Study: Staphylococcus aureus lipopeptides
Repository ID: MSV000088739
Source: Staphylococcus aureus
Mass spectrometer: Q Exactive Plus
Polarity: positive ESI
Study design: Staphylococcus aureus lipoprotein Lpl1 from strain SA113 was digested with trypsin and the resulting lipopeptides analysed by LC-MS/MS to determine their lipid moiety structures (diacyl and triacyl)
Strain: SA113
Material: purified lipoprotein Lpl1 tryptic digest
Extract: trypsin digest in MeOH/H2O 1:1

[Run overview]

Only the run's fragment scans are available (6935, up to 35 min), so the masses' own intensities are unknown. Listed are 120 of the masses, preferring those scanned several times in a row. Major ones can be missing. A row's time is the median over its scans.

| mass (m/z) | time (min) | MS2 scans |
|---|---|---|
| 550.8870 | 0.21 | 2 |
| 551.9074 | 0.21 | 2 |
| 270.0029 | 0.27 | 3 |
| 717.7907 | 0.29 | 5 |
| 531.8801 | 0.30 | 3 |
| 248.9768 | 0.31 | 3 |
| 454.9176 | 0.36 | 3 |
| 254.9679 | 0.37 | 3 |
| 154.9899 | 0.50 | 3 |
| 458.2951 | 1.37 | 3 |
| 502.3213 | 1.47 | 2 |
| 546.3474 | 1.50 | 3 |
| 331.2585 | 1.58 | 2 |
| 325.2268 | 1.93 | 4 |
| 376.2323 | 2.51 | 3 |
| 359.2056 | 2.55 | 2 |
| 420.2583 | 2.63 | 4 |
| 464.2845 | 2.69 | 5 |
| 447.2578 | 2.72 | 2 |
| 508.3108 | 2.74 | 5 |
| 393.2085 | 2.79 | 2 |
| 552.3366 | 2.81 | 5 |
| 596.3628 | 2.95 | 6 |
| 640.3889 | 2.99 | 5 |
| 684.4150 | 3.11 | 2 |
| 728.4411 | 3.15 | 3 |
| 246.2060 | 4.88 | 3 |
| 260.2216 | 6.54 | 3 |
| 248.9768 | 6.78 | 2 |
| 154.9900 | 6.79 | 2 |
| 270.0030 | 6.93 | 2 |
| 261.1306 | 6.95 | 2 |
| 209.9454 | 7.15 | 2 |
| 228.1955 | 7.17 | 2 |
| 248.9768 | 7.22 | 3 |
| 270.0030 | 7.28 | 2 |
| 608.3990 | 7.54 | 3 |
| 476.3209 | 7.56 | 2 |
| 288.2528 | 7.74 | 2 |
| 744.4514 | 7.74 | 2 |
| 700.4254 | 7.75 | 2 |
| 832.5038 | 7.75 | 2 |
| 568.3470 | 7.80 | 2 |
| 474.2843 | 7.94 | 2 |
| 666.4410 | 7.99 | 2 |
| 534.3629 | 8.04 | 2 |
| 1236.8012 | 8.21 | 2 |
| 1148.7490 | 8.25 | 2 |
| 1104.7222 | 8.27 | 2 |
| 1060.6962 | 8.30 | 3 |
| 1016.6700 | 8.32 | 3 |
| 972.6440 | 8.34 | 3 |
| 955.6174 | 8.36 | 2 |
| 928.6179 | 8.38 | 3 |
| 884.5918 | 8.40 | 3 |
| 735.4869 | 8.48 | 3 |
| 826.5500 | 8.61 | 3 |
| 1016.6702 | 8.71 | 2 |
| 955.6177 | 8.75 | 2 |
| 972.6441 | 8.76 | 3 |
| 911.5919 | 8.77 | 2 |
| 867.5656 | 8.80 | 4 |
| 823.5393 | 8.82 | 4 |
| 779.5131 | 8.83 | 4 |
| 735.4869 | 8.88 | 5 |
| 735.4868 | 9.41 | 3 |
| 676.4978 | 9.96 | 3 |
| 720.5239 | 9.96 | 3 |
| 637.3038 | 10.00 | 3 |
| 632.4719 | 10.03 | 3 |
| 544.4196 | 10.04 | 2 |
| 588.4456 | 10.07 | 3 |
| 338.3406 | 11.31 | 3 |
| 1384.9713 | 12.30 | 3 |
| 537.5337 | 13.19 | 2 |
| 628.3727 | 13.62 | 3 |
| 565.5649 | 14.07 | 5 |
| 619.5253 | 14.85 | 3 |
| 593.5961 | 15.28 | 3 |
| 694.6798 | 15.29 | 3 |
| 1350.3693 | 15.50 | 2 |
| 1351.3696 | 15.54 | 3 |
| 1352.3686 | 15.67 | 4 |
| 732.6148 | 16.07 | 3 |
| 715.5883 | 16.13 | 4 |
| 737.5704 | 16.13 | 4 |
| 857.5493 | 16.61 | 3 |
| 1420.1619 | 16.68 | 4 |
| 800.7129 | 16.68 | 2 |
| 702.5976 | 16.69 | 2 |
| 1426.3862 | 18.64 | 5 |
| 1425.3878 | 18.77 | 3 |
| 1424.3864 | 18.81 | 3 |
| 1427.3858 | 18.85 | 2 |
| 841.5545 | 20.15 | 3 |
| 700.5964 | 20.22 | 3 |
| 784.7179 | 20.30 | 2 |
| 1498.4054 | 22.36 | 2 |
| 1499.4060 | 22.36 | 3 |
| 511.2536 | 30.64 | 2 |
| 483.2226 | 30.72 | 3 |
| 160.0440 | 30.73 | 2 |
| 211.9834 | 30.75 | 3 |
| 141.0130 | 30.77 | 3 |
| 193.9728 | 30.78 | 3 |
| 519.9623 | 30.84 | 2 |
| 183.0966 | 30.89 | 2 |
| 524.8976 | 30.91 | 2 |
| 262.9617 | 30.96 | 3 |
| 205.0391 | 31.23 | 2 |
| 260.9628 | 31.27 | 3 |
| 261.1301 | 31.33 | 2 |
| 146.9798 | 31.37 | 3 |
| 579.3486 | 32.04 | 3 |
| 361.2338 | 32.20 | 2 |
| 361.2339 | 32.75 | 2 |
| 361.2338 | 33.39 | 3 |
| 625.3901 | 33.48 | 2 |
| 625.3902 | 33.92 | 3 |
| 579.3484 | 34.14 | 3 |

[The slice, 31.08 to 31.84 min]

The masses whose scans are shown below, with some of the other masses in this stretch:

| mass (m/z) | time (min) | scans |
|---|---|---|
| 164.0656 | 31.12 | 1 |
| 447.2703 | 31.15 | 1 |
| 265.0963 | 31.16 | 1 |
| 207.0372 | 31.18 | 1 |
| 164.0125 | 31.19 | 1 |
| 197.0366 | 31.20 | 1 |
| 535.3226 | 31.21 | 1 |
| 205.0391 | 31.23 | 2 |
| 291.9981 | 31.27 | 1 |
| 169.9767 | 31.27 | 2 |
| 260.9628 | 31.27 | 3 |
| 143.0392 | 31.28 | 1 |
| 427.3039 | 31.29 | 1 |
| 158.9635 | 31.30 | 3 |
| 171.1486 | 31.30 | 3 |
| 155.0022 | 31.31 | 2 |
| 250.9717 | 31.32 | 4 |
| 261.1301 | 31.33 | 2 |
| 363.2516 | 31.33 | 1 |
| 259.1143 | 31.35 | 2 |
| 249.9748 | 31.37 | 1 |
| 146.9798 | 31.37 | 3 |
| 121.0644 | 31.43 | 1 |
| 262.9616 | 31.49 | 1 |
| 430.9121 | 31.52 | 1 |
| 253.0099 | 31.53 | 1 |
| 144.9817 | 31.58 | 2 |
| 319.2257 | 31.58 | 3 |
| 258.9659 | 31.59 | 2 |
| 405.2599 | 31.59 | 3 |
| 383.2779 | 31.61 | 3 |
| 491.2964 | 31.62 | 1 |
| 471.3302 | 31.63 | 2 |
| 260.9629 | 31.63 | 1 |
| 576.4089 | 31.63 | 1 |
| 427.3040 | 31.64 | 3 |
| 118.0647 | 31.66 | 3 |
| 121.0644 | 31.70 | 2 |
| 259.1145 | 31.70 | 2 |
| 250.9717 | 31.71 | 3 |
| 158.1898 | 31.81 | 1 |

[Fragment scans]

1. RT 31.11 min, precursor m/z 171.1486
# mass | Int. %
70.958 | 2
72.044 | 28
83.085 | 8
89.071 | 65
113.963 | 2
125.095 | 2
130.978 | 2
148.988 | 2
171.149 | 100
Ion C9H19N2O+, likely [M+H]+ of C9H18N2O; structure open.
Peaks:
  72.044: C3H6NO+ (loss of C6H13N)
  83.085: C6H11+ (loss of C3H8N2O)
  89.071: C3H9N2O+ (loss of C6H10)
  171.149: precursor
Possible structures for C9H18N2O [M+H]+ (probability):
  3-Cyclohexyl-1,1-dimethylurea, CN(C)C(=O)NC1CCCCC1: 0.14
  not listed: 0.86

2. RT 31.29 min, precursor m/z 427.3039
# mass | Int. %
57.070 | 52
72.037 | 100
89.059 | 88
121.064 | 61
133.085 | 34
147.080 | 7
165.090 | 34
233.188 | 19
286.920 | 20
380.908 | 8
The ion is C24H43O6+. Class: Benzene and substituted derivatives.
Peaks:
  57.070: C4H9+
  121.064: C8H9O+
  147.080: C10H11O+
  165.090: C10H13O2+

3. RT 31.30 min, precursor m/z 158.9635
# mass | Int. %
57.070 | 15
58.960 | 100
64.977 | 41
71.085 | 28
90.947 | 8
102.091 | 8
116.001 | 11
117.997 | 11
No annotation.

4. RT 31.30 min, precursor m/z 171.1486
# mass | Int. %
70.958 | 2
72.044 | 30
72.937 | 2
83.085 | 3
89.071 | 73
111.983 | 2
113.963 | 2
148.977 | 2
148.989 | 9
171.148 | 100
Ion C9H19N2O+, likely [M+H]+ of C9H18N2O; structure open.
Peaks:
  72.044: C3H6NO+ (loss of C6H13N)
  89.071: C3H9N2O+ (loss of C6H10)
  171.148: precursor
Possible structures for C9H18N2O [M+H]+ (probability):
  3-Cyclohexyl-1,1-dimethylurea, CN(C)C(=O)NC1CCCCC1: 0.14
  not listed: 0.86

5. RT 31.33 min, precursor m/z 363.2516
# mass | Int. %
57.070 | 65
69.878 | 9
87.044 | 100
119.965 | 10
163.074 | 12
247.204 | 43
The ion is C22H35O4+.
Peaks:
  57.070: C4H9+
  87.044: C4H7O2+
  163.074: C10H11O2+
  247.204: C17H27O+

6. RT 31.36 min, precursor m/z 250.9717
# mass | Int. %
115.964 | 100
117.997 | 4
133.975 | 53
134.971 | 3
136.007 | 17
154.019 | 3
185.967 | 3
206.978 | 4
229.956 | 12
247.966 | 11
Likely inorganic or metal-containing ion.

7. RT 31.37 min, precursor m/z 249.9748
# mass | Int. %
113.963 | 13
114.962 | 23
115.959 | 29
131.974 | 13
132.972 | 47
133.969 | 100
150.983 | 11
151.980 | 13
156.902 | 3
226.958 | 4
Likely inorganic or metal-containing ion.

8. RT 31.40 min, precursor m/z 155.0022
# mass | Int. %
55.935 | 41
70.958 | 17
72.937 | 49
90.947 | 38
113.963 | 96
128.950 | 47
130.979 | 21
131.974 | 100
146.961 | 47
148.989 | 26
Likely inorganic or metal-containing ion.

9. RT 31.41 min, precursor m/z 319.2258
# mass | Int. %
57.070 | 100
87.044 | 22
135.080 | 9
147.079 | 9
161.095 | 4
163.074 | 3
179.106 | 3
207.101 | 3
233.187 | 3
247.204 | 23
The ion is C20H31O3+. Class: Benzene and substituted derivatives.
Peaks:
  57.070: C4H9+
  87.044: C4H7O2+
  135.080: C9H11O+
  147.079: C10H11O+
  247.204: C17H27O+ (loss of C3H4O2)

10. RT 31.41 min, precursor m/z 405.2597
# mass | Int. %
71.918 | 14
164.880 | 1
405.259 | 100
The ion is C22H38NaO5+. Another ion of the same compound would help confirm this.

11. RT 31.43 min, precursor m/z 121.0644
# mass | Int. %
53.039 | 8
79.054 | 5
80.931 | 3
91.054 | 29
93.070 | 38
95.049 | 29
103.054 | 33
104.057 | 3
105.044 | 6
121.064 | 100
The ion is C8H9O+. Class: Benzene and substituted derivatives.
Peaks:
  53.039: C4H5+ (loss of C4H4O)
  79.054: C6H7+ (loss of C2H2O)
  91.054: C7H7+ (loss of CH2O)
  93.070: C7H9+ (loss of CO)
  95.049: C6H7O+ (loss of C2H2)
  103.054: C8H7+ (loss of H2O)
  121.064: precursor

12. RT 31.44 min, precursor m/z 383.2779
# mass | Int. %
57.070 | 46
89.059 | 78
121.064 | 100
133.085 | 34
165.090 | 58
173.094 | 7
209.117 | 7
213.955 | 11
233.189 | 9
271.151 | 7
Tentatively Triton X-45(n=4), CC(C)(C)CC(C)(C)c1ccc(OCCOCCOCCOCCO)cc1 or a related isomer (C22H38O5, [M+H]+). Class: Benzene and substituted derivatives.
Peaks:
  57.070: C4H9+
  121.064: C8H9O+
  165.090: C10H13O2+
  209.117: C12H17O3+
  233.189: C16H25O+
Possible structures for C22H38O5 [M+H]+ (probability):
  Triton X-45(n=4), CC(C)(C)CC(C)(C)c1ccc(OCCOCCOCCOCCO)cc1: 0.43
  not listed: 0.57

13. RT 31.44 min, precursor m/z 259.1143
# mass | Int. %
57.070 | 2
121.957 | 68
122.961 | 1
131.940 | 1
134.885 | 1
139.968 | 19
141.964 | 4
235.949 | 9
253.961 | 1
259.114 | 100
Likely inorganic or metal-containing ion.

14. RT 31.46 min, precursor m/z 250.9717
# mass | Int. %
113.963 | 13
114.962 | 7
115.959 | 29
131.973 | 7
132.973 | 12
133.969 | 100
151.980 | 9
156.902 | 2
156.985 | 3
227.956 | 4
Likely inorganic or metal-containing ion.

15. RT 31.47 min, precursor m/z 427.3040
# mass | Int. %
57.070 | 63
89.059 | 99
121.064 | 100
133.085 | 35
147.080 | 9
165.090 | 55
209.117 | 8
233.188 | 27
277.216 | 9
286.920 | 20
Tentatively CC(C)(C)CC(C)(C)c1ccc(OCCOCCOCCOCCOCCO)cc1 or a related isomer (C24H42O6, [M+H]+). Class: Benzene and substituted derivatives.
Peaks:
  57.070: C4H9+
  121.064: C8H9O+
  147.080: C10H11O+
  165.090: C10H13O2+
  209.117: C12H17O3+
  233.188: C16H25O+
  277.216: C18H29O2+
Possible structures for C24H42O6 [M+H]+ (probability):
  CC(C)(C)CC(C)(C)c1ccc(OCCOCCOCCOCCOCCO)cc1: 0.39
  not listed: 0.61

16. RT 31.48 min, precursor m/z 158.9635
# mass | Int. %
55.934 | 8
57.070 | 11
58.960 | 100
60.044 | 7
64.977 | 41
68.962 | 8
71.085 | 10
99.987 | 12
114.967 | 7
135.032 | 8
Unknown.

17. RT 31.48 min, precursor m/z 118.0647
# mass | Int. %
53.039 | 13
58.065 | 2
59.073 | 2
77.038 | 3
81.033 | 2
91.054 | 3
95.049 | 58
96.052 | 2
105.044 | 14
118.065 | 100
Tentative composition C8H8N+.

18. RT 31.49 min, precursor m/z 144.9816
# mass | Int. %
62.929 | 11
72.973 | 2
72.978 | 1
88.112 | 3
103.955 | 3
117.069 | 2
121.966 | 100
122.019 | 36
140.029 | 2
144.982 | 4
Likely inorganic or metal-containing ion.

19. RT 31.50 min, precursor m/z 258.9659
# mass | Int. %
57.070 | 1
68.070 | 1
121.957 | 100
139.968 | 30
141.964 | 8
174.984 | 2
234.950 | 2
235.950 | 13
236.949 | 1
Likely inorganic or metal-containing ion.

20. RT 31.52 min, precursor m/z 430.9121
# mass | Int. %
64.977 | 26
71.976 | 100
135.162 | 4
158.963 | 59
Likely salt cluster ion.

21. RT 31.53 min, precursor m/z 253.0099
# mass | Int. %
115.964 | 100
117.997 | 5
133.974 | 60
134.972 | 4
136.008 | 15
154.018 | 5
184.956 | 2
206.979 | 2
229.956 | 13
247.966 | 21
Likely inorganic or metal-containing ion.

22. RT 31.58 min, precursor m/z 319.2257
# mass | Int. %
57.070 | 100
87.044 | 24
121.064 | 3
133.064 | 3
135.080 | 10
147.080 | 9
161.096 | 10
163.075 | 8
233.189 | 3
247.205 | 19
The ion is C20H31O3+. Class: Benzene and substituted derivatives.
Peaks:
  57.070: C4H9+
  87.044: C4H7O2+
  135.080: C9H11O+
  147.080: C10H11O+
  161.096: C11H13O+
  163.075: C10H11O2+
  247.205: C17H27O+ (loss of C3H4O2)

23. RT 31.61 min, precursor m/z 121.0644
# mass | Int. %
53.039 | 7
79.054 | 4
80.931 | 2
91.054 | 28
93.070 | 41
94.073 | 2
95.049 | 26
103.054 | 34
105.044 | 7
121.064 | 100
The ion is C8H9O+. Class: Benzene and substituted derivatives.
Peaks:
  53.039: C4H5+ (loss of C4H4O)
  79.054: C6H7+ (loss of C2H2O)
  91.054: C7H7+ (loss of CH2O)
  93.070: C7H9+ (loss of CO)
  95.049: C6H7O+ (loss of C2H2)
  103.054: C8H7+ (loss of H2O)
  121.064: precursor

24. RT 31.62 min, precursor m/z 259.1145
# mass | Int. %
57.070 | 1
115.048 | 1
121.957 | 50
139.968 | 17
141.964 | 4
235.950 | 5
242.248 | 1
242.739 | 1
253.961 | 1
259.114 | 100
Likely inorganic or metal-containing ion.

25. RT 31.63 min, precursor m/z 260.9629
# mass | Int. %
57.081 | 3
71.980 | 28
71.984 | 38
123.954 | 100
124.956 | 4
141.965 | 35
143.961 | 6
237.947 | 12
Likely inorganic or metal-containing ion.

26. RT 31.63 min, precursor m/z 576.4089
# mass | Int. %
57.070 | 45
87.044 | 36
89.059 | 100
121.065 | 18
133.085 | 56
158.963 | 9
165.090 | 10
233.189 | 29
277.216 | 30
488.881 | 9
Tentatively Anapoe-X-114, CC(C)(C)CC(C)(C)c1ccc(OCCOCCOCCOCCOCCOCCOCCOCCO)cc1 or a related isomer (C30H54O9, [M+NH4]+).
Peaks:
  57.070: C4H9+
  87.044: C4H7O2+
  89.059: C4H9O2+
  121.065: C8H9O+
  133.085: C6H13O3+
  165.090: C10H13O2+
  233.189: C16H25O+
  277.216: C18H29O2+
Possible structures for C30H54O9 [M+NH4]+ (probability):
  Anapoe-X-114, CC(C)(C)CC(C)(C)c1ccc(OCCOCCOCCOCCOCCOCCOCCOCCO)cc1: 0.32
  CCCCCCCCc1ccc(OCCOCCOCCOCCOCCOCCOCCOCCO)cc1: 0.11
  not listed: 0.57

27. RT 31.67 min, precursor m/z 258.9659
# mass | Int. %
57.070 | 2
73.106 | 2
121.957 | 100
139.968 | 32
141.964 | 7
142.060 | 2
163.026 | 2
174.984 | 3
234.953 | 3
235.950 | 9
Likely inorganic or metal-containing ion.

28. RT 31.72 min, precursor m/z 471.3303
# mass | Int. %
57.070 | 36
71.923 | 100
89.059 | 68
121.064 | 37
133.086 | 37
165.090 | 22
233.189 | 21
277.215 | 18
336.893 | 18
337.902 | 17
The ion is C26H47O7+. Class: Benzene and substituted derivatives.
Peaks:
  57.070: C4H9+
  121.064: C8H9O+
  165.090: C10H13O2+
  233.189: C16H25O+
  277.215: C18H29O2+

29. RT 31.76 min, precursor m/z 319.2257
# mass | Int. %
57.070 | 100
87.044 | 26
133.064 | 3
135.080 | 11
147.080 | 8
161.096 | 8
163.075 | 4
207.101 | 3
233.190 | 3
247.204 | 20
The ion is C20H31O3+. Class: Benzene and substituted derivatives.
Peaks:
  57.070: C4H9+
  87.044: C4H7O2+
  135.080: C9H11O+
  147.080: C10H11O+
  161.096: C11H13O+
  247.204: C17H27O+ (loss of C3H4O2)

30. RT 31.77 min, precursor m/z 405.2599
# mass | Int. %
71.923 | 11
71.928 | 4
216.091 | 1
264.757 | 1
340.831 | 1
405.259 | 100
The ion is C22H38NaO5+. Another ion of the same compound would help confirm this.

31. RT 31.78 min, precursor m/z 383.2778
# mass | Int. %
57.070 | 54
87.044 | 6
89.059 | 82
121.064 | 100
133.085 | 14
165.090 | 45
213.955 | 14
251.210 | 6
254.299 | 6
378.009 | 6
Tentatively Triton X-45(n=4), CC(C)(C)CC(C)(C)c1ccc(OCCOCCOCCOCCO)cc1 or a related isomer (C22H38O5, [M+H]+). Class: Benzene and substituted derivatives.
Peaks:
  57.070: C4H9+
  87.044: C4H7O2+
  121.064: C8H9O+
  165.090: C10H13O2+
Possible structures for C22H38O5 [M+H]+ (probability):
  Triton X-45(n=4), CC(C)(C)CC(C)(C)c1ccc(OCCOCCOCCOCCO)cc1: 0.43
  not listed: 0.57

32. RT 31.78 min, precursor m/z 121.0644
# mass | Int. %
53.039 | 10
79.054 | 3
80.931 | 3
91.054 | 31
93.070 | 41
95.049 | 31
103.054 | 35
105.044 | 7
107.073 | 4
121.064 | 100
The ion is C8H9O+.
Peaks:
  53.039: C4H5+ (loss of C4H4O)
  79.054: C6H7+ (loss of C2H2O)
  91.054: C7H7+ (loss of CH2O)
  93.070: C7H9+ (loss of CO)
  95.049: C6H7O+ (loss of C2H2)
  103.054: C8H7+ (loss of H2O)
  121.064: precursor

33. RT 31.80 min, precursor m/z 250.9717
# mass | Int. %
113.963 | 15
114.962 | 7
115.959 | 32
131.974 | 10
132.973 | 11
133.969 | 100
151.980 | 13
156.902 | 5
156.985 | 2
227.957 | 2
Likely inorganic or metal-containing ion.

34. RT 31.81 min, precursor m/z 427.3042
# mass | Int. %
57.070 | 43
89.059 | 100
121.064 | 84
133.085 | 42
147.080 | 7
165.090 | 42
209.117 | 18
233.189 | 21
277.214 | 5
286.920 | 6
Tentatively CC(C)(C)CC(C)(C)c1ccc(OCCOCCOCCOCCOCCO)cc1 or a related isomer (C24H42O6, [M+H]+). Class: Benzene and substituted derivatives.
Peaks:
  57.070: C4H9+
  121.064: C8H9O+
  147.080: C10H11O+
  165.090: C10H13O2+
  209.117: C12H17O3+
  233.189: C16H25O+
  277.214: C18H29O2+
Possible structures for C24H42O6 [M+H]+ (probability):
  CC(C)(C)CC(C)(C)c1ccc(OCCOCCOCCOCCOCCO)cc1: 0.39
  not listed: 0.61

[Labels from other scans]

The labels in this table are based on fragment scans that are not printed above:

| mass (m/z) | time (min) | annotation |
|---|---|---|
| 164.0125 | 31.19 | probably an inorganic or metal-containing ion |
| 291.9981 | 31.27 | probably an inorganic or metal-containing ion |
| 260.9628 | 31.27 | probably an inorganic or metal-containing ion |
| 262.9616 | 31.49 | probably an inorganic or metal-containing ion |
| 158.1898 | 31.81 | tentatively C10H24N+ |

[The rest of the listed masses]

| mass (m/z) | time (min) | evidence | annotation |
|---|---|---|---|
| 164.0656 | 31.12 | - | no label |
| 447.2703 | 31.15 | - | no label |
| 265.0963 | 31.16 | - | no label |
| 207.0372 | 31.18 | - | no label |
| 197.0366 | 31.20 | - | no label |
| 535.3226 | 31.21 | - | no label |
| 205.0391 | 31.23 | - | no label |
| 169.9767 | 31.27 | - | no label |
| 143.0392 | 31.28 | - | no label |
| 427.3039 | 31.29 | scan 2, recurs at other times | C24H43O6+ (perhaps background, or a peak's tail) |
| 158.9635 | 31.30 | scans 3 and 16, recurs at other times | no label (perhaps background, or a peak's tail) |
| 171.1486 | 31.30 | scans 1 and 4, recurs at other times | probably C9H18N2O [M+H]+ (perhaps background, or a peak's tail) |
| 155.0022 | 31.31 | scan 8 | probably an inorganic or metal-containing ion |
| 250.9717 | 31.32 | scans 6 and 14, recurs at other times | probably an inorganic or metal-containing ion (perhaps background, or a peak's tail) |
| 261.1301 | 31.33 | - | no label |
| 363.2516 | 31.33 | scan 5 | C22H35O4+ |
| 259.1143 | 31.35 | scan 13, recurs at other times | probably an inorganic or metal-containing ion (perhaps background, or a peak's tail) |
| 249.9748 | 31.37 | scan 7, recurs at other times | probably an inorganic or metal-containing ion (perhaps background, or a peak's tail) |
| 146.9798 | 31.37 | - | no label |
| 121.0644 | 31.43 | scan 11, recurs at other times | C8H9O+ (perhaps background, or a peak's tail) |
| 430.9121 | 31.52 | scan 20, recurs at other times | probably a salt cluster ion (perhaps background, or a peak's tail) |
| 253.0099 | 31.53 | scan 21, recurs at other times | probably an inorganic or metal-containing ion (perhaps background, or a peak's tail) |
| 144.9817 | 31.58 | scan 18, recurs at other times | probably an inorganic or metal-containing ion (perhaps background, or a peak's tail) |
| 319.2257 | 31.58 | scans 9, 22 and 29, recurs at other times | C20H31O3+ (perhaps background, or a peak's tail) |
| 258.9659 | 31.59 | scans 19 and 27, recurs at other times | probably an inorganic or metal-containing ion (perhaps background, or a peak's tail) |
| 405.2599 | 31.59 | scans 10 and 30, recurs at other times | probably C22H38NaO5+ (perhaps background, or a peak's tail) |
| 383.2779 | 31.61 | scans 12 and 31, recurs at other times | tentatively Triton X-45(n=4) or an isomer, C22H38O5 [M+H]+, usually a lab contaminant (perhaps background, or a peak's tail) |
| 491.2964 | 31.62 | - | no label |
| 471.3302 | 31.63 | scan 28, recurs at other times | C26H47O7+ (perhaps background, or a peak's tail) |
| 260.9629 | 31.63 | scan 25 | probably an inorganic or metal-containing ion |
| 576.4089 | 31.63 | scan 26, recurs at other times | tentatively Anapoe-X-114 or an isomer, C30H54O9 [M+NH4]+, usually a lab contaminant (perhaps background, or a peak's tail) |
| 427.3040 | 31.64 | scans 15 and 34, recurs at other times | tentatively CC(C)(C)CC(C)(C)c1ccc(OCCOCCOCCOCCOCCO)cc1 or an isomer, C24H42O6 [M+H]+, usually a lab contaminant (perhaps background, or a peak's tail) |
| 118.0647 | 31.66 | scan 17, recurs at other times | tentatively C8H8N+ (perhaps background, or a peak's tail) |
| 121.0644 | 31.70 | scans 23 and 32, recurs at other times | C8H9O+ (perhaps background, or a peak's tail) |
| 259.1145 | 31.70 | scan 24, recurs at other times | probably an inorganic or metal-containing ion (perhaps background, or a peak's tail) |
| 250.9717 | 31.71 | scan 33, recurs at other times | probably an inorganic or metal-containing ion (perhaps background, or a peak's tail) |